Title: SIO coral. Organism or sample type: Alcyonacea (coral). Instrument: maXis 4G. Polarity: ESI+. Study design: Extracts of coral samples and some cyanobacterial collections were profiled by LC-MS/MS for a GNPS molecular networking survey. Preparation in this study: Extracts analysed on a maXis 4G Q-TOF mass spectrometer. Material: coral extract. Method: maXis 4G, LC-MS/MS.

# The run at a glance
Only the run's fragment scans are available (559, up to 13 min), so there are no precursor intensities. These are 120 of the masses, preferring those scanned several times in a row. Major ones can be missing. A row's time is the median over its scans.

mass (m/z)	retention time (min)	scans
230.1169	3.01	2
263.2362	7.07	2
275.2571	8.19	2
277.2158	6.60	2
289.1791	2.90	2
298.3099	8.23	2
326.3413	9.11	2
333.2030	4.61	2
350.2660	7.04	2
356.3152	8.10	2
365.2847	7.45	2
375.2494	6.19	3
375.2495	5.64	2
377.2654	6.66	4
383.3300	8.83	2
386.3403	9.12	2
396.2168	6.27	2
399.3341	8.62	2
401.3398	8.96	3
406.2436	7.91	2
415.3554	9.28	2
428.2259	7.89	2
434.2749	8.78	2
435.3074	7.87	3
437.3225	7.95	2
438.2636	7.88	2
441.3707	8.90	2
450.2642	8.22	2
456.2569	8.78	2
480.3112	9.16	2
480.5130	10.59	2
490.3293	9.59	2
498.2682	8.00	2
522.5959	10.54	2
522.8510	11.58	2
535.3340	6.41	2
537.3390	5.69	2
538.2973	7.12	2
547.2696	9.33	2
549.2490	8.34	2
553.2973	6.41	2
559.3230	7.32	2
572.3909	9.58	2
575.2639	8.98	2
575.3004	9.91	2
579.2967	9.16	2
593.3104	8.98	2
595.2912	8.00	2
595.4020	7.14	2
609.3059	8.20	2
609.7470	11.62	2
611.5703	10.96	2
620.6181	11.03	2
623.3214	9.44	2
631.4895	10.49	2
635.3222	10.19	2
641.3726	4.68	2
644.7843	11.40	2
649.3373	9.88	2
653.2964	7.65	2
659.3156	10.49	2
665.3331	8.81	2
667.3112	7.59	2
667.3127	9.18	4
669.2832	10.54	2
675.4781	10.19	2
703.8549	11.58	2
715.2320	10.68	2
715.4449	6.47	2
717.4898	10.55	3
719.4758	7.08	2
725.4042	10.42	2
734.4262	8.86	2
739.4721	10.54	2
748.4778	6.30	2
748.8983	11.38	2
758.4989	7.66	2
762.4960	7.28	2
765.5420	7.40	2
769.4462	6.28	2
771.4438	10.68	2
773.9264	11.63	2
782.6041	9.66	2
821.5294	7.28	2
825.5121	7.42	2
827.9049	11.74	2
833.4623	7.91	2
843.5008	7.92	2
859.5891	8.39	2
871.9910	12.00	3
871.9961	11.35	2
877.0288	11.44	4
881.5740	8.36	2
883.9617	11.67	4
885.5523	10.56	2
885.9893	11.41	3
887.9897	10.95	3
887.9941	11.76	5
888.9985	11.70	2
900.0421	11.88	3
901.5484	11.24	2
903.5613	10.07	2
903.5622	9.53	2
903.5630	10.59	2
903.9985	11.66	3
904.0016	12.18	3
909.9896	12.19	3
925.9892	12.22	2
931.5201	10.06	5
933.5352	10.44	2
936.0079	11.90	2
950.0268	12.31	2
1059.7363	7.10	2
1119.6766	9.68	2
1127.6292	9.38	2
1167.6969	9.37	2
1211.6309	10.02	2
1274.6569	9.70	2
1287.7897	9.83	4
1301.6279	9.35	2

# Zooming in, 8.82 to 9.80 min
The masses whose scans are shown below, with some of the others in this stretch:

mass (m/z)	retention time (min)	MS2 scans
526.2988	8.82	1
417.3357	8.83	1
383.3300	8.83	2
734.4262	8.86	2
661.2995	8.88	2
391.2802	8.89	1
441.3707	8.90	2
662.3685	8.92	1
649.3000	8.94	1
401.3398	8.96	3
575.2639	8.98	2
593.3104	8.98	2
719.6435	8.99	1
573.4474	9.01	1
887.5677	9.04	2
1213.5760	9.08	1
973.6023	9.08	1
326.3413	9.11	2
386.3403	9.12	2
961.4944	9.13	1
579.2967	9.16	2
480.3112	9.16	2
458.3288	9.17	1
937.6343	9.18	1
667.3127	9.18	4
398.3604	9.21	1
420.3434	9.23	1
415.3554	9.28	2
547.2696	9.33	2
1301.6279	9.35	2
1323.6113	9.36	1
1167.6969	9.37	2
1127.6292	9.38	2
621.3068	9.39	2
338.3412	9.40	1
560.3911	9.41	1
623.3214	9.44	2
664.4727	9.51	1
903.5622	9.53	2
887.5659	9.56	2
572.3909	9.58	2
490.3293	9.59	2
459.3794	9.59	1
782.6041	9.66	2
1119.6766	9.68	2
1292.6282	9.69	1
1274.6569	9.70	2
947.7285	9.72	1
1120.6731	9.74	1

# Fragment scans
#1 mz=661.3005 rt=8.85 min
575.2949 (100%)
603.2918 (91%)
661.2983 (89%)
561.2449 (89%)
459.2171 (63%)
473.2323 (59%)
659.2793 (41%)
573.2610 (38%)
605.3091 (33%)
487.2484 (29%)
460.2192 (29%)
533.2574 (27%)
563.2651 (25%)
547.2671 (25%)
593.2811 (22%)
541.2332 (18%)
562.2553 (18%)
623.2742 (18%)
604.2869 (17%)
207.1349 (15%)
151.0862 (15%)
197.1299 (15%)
Fragments with one fitting formula: 151.0862 C8H11N2O+.

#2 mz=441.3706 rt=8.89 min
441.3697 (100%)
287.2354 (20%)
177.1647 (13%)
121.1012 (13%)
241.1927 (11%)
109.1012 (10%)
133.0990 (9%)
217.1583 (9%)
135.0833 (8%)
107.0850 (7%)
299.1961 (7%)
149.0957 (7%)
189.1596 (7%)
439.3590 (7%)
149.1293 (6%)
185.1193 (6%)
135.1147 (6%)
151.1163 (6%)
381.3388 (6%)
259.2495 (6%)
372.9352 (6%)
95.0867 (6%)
Ion C30H49O2+, likely [M+H]+ of C30H48O2; structure open.

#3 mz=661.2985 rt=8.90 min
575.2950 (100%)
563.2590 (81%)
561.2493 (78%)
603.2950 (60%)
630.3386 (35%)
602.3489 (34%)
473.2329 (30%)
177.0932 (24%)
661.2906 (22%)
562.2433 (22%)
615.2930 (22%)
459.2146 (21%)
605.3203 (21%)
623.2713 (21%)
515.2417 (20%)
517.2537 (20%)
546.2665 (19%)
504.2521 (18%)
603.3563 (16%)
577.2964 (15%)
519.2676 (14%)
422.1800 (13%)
Neutral losses: CH2O2 to 615.2930, C3H2O3 to 575.2950, C6H10O4 to 515.2417.

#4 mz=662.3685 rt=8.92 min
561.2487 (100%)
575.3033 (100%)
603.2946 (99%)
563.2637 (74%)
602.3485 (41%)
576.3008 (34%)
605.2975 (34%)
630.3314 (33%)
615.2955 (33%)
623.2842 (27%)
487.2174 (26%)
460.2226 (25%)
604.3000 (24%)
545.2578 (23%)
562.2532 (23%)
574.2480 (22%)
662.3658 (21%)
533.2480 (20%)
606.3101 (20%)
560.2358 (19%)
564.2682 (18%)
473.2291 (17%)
Neutral losses: C3H9N to 603.2946, C2H4O2 to 602.3485.

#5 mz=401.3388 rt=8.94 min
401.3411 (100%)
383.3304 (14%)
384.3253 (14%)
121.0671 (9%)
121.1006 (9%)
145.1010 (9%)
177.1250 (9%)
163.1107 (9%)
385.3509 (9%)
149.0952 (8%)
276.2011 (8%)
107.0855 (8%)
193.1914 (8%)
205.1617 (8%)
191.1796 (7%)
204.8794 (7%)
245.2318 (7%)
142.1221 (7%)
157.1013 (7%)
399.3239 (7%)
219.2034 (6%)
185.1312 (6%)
Composition C27H45O2+; not identified further. A better scan would help confirm this.

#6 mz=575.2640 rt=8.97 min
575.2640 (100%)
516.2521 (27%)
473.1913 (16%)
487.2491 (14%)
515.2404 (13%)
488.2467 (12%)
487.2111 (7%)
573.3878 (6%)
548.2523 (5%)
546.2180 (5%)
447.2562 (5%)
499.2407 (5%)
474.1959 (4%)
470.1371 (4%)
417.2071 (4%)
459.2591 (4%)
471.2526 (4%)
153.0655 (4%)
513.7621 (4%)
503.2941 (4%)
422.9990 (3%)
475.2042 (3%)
Neutral losses: HCN to 548.2523, C2H4O2 to 515.2404. Fragments with one fitting formula: 153.0655 C7H9N2O2+.

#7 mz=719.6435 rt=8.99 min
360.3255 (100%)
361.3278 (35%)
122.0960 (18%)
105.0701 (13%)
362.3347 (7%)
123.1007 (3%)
Composition C48H83N2O2+; not identified further. Confidence 1.00.
Peaks: 105.0701 = C8H9+; 122.0960 = C8H12N+; 360.3255 = C24H42NO+

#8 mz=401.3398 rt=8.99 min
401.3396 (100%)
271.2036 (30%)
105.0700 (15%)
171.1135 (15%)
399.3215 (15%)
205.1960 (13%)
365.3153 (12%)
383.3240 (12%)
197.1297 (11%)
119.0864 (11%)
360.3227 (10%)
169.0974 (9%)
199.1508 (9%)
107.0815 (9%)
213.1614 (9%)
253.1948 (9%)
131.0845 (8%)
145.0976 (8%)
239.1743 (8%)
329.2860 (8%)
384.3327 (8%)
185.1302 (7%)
Composition C27H45O2+; not identified further.

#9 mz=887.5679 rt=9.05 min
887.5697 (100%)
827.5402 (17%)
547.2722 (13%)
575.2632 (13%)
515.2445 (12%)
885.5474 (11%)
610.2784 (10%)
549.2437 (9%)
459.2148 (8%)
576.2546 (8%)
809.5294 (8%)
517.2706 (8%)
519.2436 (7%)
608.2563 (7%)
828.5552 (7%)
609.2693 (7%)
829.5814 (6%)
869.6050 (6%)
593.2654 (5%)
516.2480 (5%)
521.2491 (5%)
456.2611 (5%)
Ion formula probably C55H75N4O6+. Confidence 0.51.
Possible structures for C55H74N4O6 [M+H]+ (probability): C=Cc1c(C)c2cc3nc(c4c5[nH]c(cc6nc(cc1[nH]2)C(CO)=C6CC)c(C)c5C(O)=C4C(=O)OC)C(CCC(=O)OCC=C(C)CCCC(C)CCCC(C)CCCC(C)C)C3C: 14%; Bacteriochlorophyll B, CC=C1c2cc3[nH]c4c(c3C)C(=O)C(C(=O)OC)c4c3nc(cc4[nH]c(cc(n2)C1C)c(C(C)=O)c4C)C(C)C3CCC(=O)OCC=C(C)CCCC(C)CCCC(C)CCCC(C)C: 7%; C=Cc1c2[nH]c(c1C)C=C1NC(=C3c4[nH]c(c(C)c4C(=O)C3C(=O)OC)C=c3[nH]c(c(C=O)c3CC)=C2)C(CCC(=O)OCC=C(C)CCCC(C)CCCC(C)CCCC(C)C)C1C: 4%; not listed: 75%
Peaks: 456.2611 = C29H34N3O2+; 515.2445 = C33H31N4O2+; 521.2491 = C29H35N3O6+•; 547.2722 = C36H37NO4+•; 575.2632 = C35H35N4O4+; 593.2654 = C36H37N2O6+; 609.2693 = C35H37N4O6+; 610.2784 = C35H38N4O6+•; 827.5402 = C53H71N4O4+ loss of C2H4O2; 887.5697 = precursor

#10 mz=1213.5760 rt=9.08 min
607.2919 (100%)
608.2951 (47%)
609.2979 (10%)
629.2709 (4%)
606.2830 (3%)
Ion formula probably C72H77N8O10+. Some main peaks are unassigned, so the spectrum may be mixed.

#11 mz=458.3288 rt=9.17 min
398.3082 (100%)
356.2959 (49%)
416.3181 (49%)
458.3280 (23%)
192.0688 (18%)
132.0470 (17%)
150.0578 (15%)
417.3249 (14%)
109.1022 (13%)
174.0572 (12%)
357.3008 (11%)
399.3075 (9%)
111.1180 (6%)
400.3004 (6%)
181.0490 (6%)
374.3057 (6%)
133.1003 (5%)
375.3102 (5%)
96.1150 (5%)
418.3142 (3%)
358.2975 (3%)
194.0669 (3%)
Neutral losses: C2H2O to 416.3181, C2H4O2 to 398.3082. Fragments with one fitting formula: 133.1003 C10H13+. Candidate ion formulas, none certain: C25H48NO4S+, score 0.40.

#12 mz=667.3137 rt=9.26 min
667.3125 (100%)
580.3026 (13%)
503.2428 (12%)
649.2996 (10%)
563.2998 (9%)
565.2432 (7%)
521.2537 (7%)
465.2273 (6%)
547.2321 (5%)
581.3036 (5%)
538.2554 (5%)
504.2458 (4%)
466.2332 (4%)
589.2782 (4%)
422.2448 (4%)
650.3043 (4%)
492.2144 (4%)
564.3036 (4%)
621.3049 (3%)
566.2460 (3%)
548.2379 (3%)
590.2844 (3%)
Ion formula probably C38H43N4O7+. Confidence 0.55.
Peaks: 466.2332 = C26H32N3O5+; 492.2144 = C32H30NO4+; 521.2537 = C32H33N4O3+; 547.2321 = C33H31N4O4+; 548.2379 = C30H34N3O7+; 565.2432 = C33H33N4O5+; 589.2782 = C36H37N4O4+ loss of C2H6O3; 590.2844 = C33H40N3O7+ loss of C5H3N; 621.3049 = C37H41N4O5+ loss of CH2O2; 649.2996 = C38H41N4O6+ loss of H2O; 667.3125 = precursor

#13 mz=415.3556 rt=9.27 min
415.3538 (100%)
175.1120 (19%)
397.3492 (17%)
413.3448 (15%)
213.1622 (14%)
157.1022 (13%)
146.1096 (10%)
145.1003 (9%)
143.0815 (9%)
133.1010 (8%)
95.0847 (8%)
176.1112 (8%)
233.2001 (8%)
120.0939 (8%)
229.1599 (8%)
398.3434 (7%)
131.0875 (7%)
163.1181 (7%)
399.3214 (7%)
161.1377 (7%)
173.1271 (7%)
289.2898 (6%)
Composition C28H47O2+; not identified further.

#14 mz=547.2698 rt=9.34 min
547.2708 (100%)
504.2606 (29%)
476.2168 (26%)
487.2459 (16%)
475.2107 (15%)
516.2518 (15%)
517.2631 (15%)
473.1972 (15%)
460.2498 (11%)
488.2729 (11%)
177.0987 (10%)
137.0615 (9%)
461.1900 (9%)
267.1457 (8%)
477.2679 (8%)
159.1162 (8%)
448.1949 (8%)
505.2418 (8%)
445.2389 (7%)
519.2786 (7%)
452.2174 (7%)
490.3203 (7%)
Neutral losses: C2H4O2 to 487.2459. Fragments with one fitting formula: 159.1162 C12H15+.

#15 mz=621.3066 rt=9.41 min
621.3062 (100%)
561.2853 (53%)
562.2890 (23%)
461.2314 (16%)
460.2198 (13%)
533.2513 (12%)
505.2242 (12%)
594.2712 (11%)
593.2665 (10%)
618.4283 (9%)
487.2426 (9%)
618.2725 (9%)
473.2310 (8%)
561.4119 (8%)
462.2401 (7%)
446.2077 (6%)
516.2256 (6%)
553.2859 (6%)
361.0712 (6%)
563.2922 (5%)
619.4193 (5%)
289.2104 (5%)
Ion formula probably C37H41N4O5+. Confidence 0.83.
Possible structures (probability): C=Cc1c(C)c2cc3nc(c4c5[nH]c(cc6nc(cc1[nH]2)C(C)=C6CC)c(C)c5C(=C)C4(O)C(=O)OC)C(CCC(=O)OCC)C3 as [M+H]+: 38%; C=Cc1c(C)c2cc3nc(c(CC(=O)OC)c4nc(cc5[nH]c(cc1[nH]2)c(C)c5CC)C(C)=C4C(=O)OC)C(CCC(=O)OC)C3C as [M+H-H2O]+: 9%; not listed: 53%
Peaks: 289.2104 = C14H29N2O4+; 460.2198 = C27H30N3O4+; 462.2401 = C32H32NO2+; 487.2426 = C29H33N3O4+•; 516.2256 = C33H30N3O3+; 533.2513 = C33H33N4O3+ loss of C4H8O2; 561.2853 = C35H37N4O3+ loss of C2H4O2; 621.3062 = precursor

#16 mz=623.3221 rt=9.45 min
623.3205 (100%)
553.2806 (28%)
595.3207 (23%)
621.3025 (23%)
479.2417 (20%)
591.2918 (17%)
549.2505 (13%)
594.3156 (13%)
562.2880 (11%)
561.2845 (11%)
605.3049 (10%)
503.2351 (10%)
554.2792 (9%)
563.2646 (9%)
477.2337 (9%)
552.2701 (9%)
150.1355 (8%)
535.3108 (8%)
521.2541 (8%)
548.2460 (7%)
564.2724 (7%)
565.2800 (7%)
Ion formula probably C37H43N4O5+. Confidence 0.59.
Possible structures for C37H42N4O5 [M+H]+ (probability): C=Cc1c2[nH]c(c1C)C=C1NC(=C3c4[nH]c(c(C)c4C(=O)C3C(=O)OC)C=c3[nH]c(c(C)c3CC)=C2)C(CCC(=O)OCC)C1C: 21%; CCc1c2c3[nH]c1cc1nc(cc4nc(c(C)c5[nH]c(c3C=C2O)C(CCC(=O)O)C5C)C(C)=C4C(C)O)C(C=O)=C1CC(C)C: 3%; not listed: 76%
Peaks: 479.2417 = C30H31N4O2+; 503.2351 = C36H29N3+•; 521.2541 = C32H33N4O3+; 549.2505 = C33H33N4O4+ loss of C4H10O; 552.2701 = C35H38NO5+ loss of C2H5N3; 553.2806 = C33H37N4O4+ loss of C4H6O; 561.2845 = C35H37N4O3+ loss of C2H6O2; 563.2646 = C34H35N4O4+ loss of C3H8O; 564.2724 = C36H38NO5+ loss of CH5N3; 565.2800 = C34H37N4O4+ loss of C3H6O; 591.2918 = C36H39N4O4+ loss of CH4O; 594.3156 = C36H42N4O4+•; 623.3205 = precursor

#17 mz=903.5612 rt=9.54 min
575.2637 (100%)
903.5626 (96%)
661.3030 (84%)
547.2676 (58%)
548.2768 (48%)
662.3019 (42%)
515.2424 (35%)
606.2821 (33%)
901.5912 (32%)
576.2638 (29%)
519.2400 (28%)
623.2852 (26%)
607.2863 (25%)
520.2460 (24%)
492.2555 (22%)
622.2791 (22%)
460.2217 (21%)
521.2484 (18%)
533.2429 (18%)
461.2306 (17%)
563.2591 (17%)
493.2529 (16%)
Ion formula probably C55H75N4O7+. The call may need more than this one scan. Confidence 0.63.
Peaks: 460.2217 = C27H30N3O4+; 493.2529 = C37H33O+; 519.2400 = C32H31N4O3+; 520.2460 = C34H34NO4+; 521.2484 = C29H35N3O6+•; 533.2429 = C34H33N2O4+; 548.2768 = C36H38NO4+; 563.2591 = C31H37N3O7+•; 575.2637 = C35H35N4O4+; 606.2821 = C38H40NO6+; 607.2863 = C36H39N4O5+; 622.2791 = C38H40NO7+; 623.2852 = C36H39N4O6+; 661.3030 = C39H41N4O6+; 903.5626 = precursor

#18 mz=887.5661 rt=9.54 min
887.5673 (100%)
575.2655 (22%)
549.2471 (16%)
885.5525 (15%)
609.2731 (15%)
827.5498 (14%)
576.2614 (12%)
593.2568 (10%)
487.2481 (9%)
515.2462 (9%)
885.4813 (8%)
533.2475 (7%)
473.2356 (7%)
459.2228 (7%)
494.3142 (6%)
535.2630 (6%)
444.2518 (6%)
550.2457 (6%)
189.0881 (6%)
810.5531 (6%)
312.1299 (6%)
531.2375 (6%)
Ion C55H75N4O6+, likely [M+H]+ of C55H74N4O6; structure open. Confidence 0.75. Likely class: Tetrapyrroles and derivatives.
Possible structures for C55H74N4O6 [M+H]+ (probability): Bacteriochlorophyll B, CC=C1c2cc3[nH]c4c(c3C)C(=O)C(C(=O)OC)c4c3nc(cc4[nH]c(cc(n2)C1C)c(C(C)=O)c4C)C(C)C3CCC(=O)OCC=C(C)CCCC(C)CCCC(C)CCCC(C)C: 14%; CC=C1c2cc3[nH]c4c(c3C)C(=O)C(C(=O)OC)=c4c3nc(cc4[nH]c(cc(n2)C1C)c(=C(C)O)c4C)C(C)C3CCC(=O)OCC=C(C)CCCC(C)CCCC(C)CCCC(C)C: 4%; CCC1=C(C)c2cc3[nH]c(cc4nc(c5c6[nH]c(cc1n2)c(C)c6C(=O)C5C(=O)OC)C(CCC(=O)OCC=C(C)CCCC(C)CCCC(C)CCCC(C)C)C4C)c(C)c3C(C)=O: 4%; C=Cc1c2[nH]c(c1C)C=C1NC(=C3c4[nH]c(c(C)c4C(=O)C3C(=O)OC)C=c3[nH]c(c(C=O)c3CC)=C2)C(CCC(=O)OCC=C(C)CCCC(C)CCCC(C)CCCC(C)C)C1C: 4%; not listed: 74%
Peaks: 189.0881 = C10H11N3O+•; 312.1299 = C14H20N2O6+•; 444.2518 = C29H34NO3+; 459.2228 = C23H31N4O6+; 473.2356 = C24H33N4O6+; 494.3142 = C33H40N3O+; 515.2462 = C35H33NO3+•; 531.2375 = C33H31N4O3+; 533.2475 = C30H35N3O6+•; 549.2471 = C33H33N4O4+; 550.2457 = C34H34N2O5+•; 575.2655 = C35H35N4O4+; 576.2614 = C36H36N2O5+•; 810.5531 = C54H72N3O3+ loss of CH3NO3; 887.5673 = precursor

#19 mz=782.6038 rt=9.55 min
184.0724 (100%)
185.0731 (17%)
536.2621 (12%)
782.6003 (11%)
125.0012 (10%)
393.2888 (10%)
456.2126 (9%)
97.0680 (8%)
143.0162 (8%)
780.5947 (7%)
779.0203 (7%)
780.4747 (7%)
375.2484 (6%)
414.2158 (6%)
Formula only (level 4): ion C45H85NO7P+; adduct uncertain.
Peaks: 184.0724 = C5H15NO4P+

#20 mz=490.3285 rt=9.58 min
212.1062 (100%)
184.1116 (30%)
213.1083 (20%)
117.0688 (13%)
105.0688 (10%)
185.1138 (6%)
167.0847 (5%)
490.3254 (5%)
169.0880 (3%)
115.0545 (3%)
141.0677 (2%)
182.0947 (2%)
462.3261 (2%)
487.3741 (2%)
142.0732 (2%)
Fragments with one fitting formula: 117.0688 C9H9+, 105.0688 C8H9+.

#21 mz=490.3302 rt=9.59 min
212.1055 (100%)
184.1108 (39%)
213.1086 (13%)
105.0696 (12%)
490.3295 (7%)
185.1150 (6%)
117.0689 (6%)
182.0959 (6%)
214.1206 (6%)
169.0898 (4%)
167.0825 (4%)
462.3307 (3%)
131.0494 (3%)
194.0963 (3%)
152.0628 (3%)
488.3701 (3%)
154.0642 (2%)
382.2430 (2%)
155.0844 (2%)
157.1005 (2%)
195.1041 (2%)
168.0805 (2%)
Fragments with one fitting formula: 117.0689 C9H9+, 105.0696 C8H9+.

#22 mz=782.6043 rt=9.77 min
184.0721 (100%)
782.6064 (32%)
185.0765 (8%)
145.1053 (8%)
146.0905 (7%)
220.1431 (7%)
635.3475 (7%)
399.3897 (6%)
Ion formula probably C45H85NO7P+. Confidence 0.82.
Peaks: 184.0721 = C5H15NO4P+; 782.6064 = precursor

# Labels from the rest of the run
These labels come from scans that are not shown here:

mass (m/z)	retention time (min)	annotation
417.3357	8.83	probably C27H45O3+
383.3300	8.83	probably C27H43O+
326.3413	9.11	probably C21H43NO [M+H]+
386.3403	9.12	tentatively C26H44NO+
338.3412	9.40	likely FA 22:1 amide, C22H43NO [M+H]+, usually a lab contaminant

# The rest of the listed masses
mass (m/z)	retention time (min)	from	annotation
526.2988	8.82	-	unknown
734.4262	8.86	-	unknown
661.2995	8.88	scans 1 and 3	unknown
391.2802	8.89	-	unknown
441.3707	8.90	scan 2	probably C30H48O2 [M+H]+
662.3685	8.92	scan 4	unknown
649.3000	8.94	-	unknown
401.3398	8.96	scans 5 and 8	probably C27H45O2+
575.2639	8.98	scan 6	unknown
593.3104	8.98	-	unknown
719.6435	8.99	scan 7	C48H83N2O2+
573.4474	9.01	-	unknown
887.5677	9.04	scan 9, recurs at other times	tentatively C55H75N4O6+ (perhaps background, or a peak's tail)
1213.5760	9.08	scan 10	tentatively C72H77N8O10+ (the spectrum may be mixed)
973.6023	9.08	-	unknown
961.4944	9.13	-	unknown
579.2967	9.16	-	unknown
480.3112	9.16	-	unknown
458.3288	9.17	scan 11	unknown
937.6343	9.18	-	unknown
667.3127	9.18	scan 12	tentatively C38H43N4O7+
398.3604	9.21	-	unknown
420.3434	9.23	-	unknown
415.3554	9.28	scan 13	probably C28H47O2+
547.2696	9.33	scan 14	unknown
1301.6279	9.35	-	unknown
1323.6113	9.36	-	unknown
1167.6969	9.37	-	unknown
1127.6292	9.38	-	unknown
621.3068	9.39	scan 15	tentatively C37H41N4O5+
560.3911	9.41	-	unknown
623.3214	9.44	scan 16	tentatively C37H43N4O5+
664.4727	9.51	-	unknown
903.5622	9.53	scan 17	tentatively C55H75N4O7+
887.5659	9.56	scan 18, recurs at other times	probably C55H74N4O6 [M+H]+ (perhaps background, or a peak's tail)
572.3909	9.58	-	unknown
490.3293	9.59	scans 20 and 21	unknown
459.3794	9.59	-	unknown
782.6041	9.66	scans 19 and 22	C45H85NO7P+
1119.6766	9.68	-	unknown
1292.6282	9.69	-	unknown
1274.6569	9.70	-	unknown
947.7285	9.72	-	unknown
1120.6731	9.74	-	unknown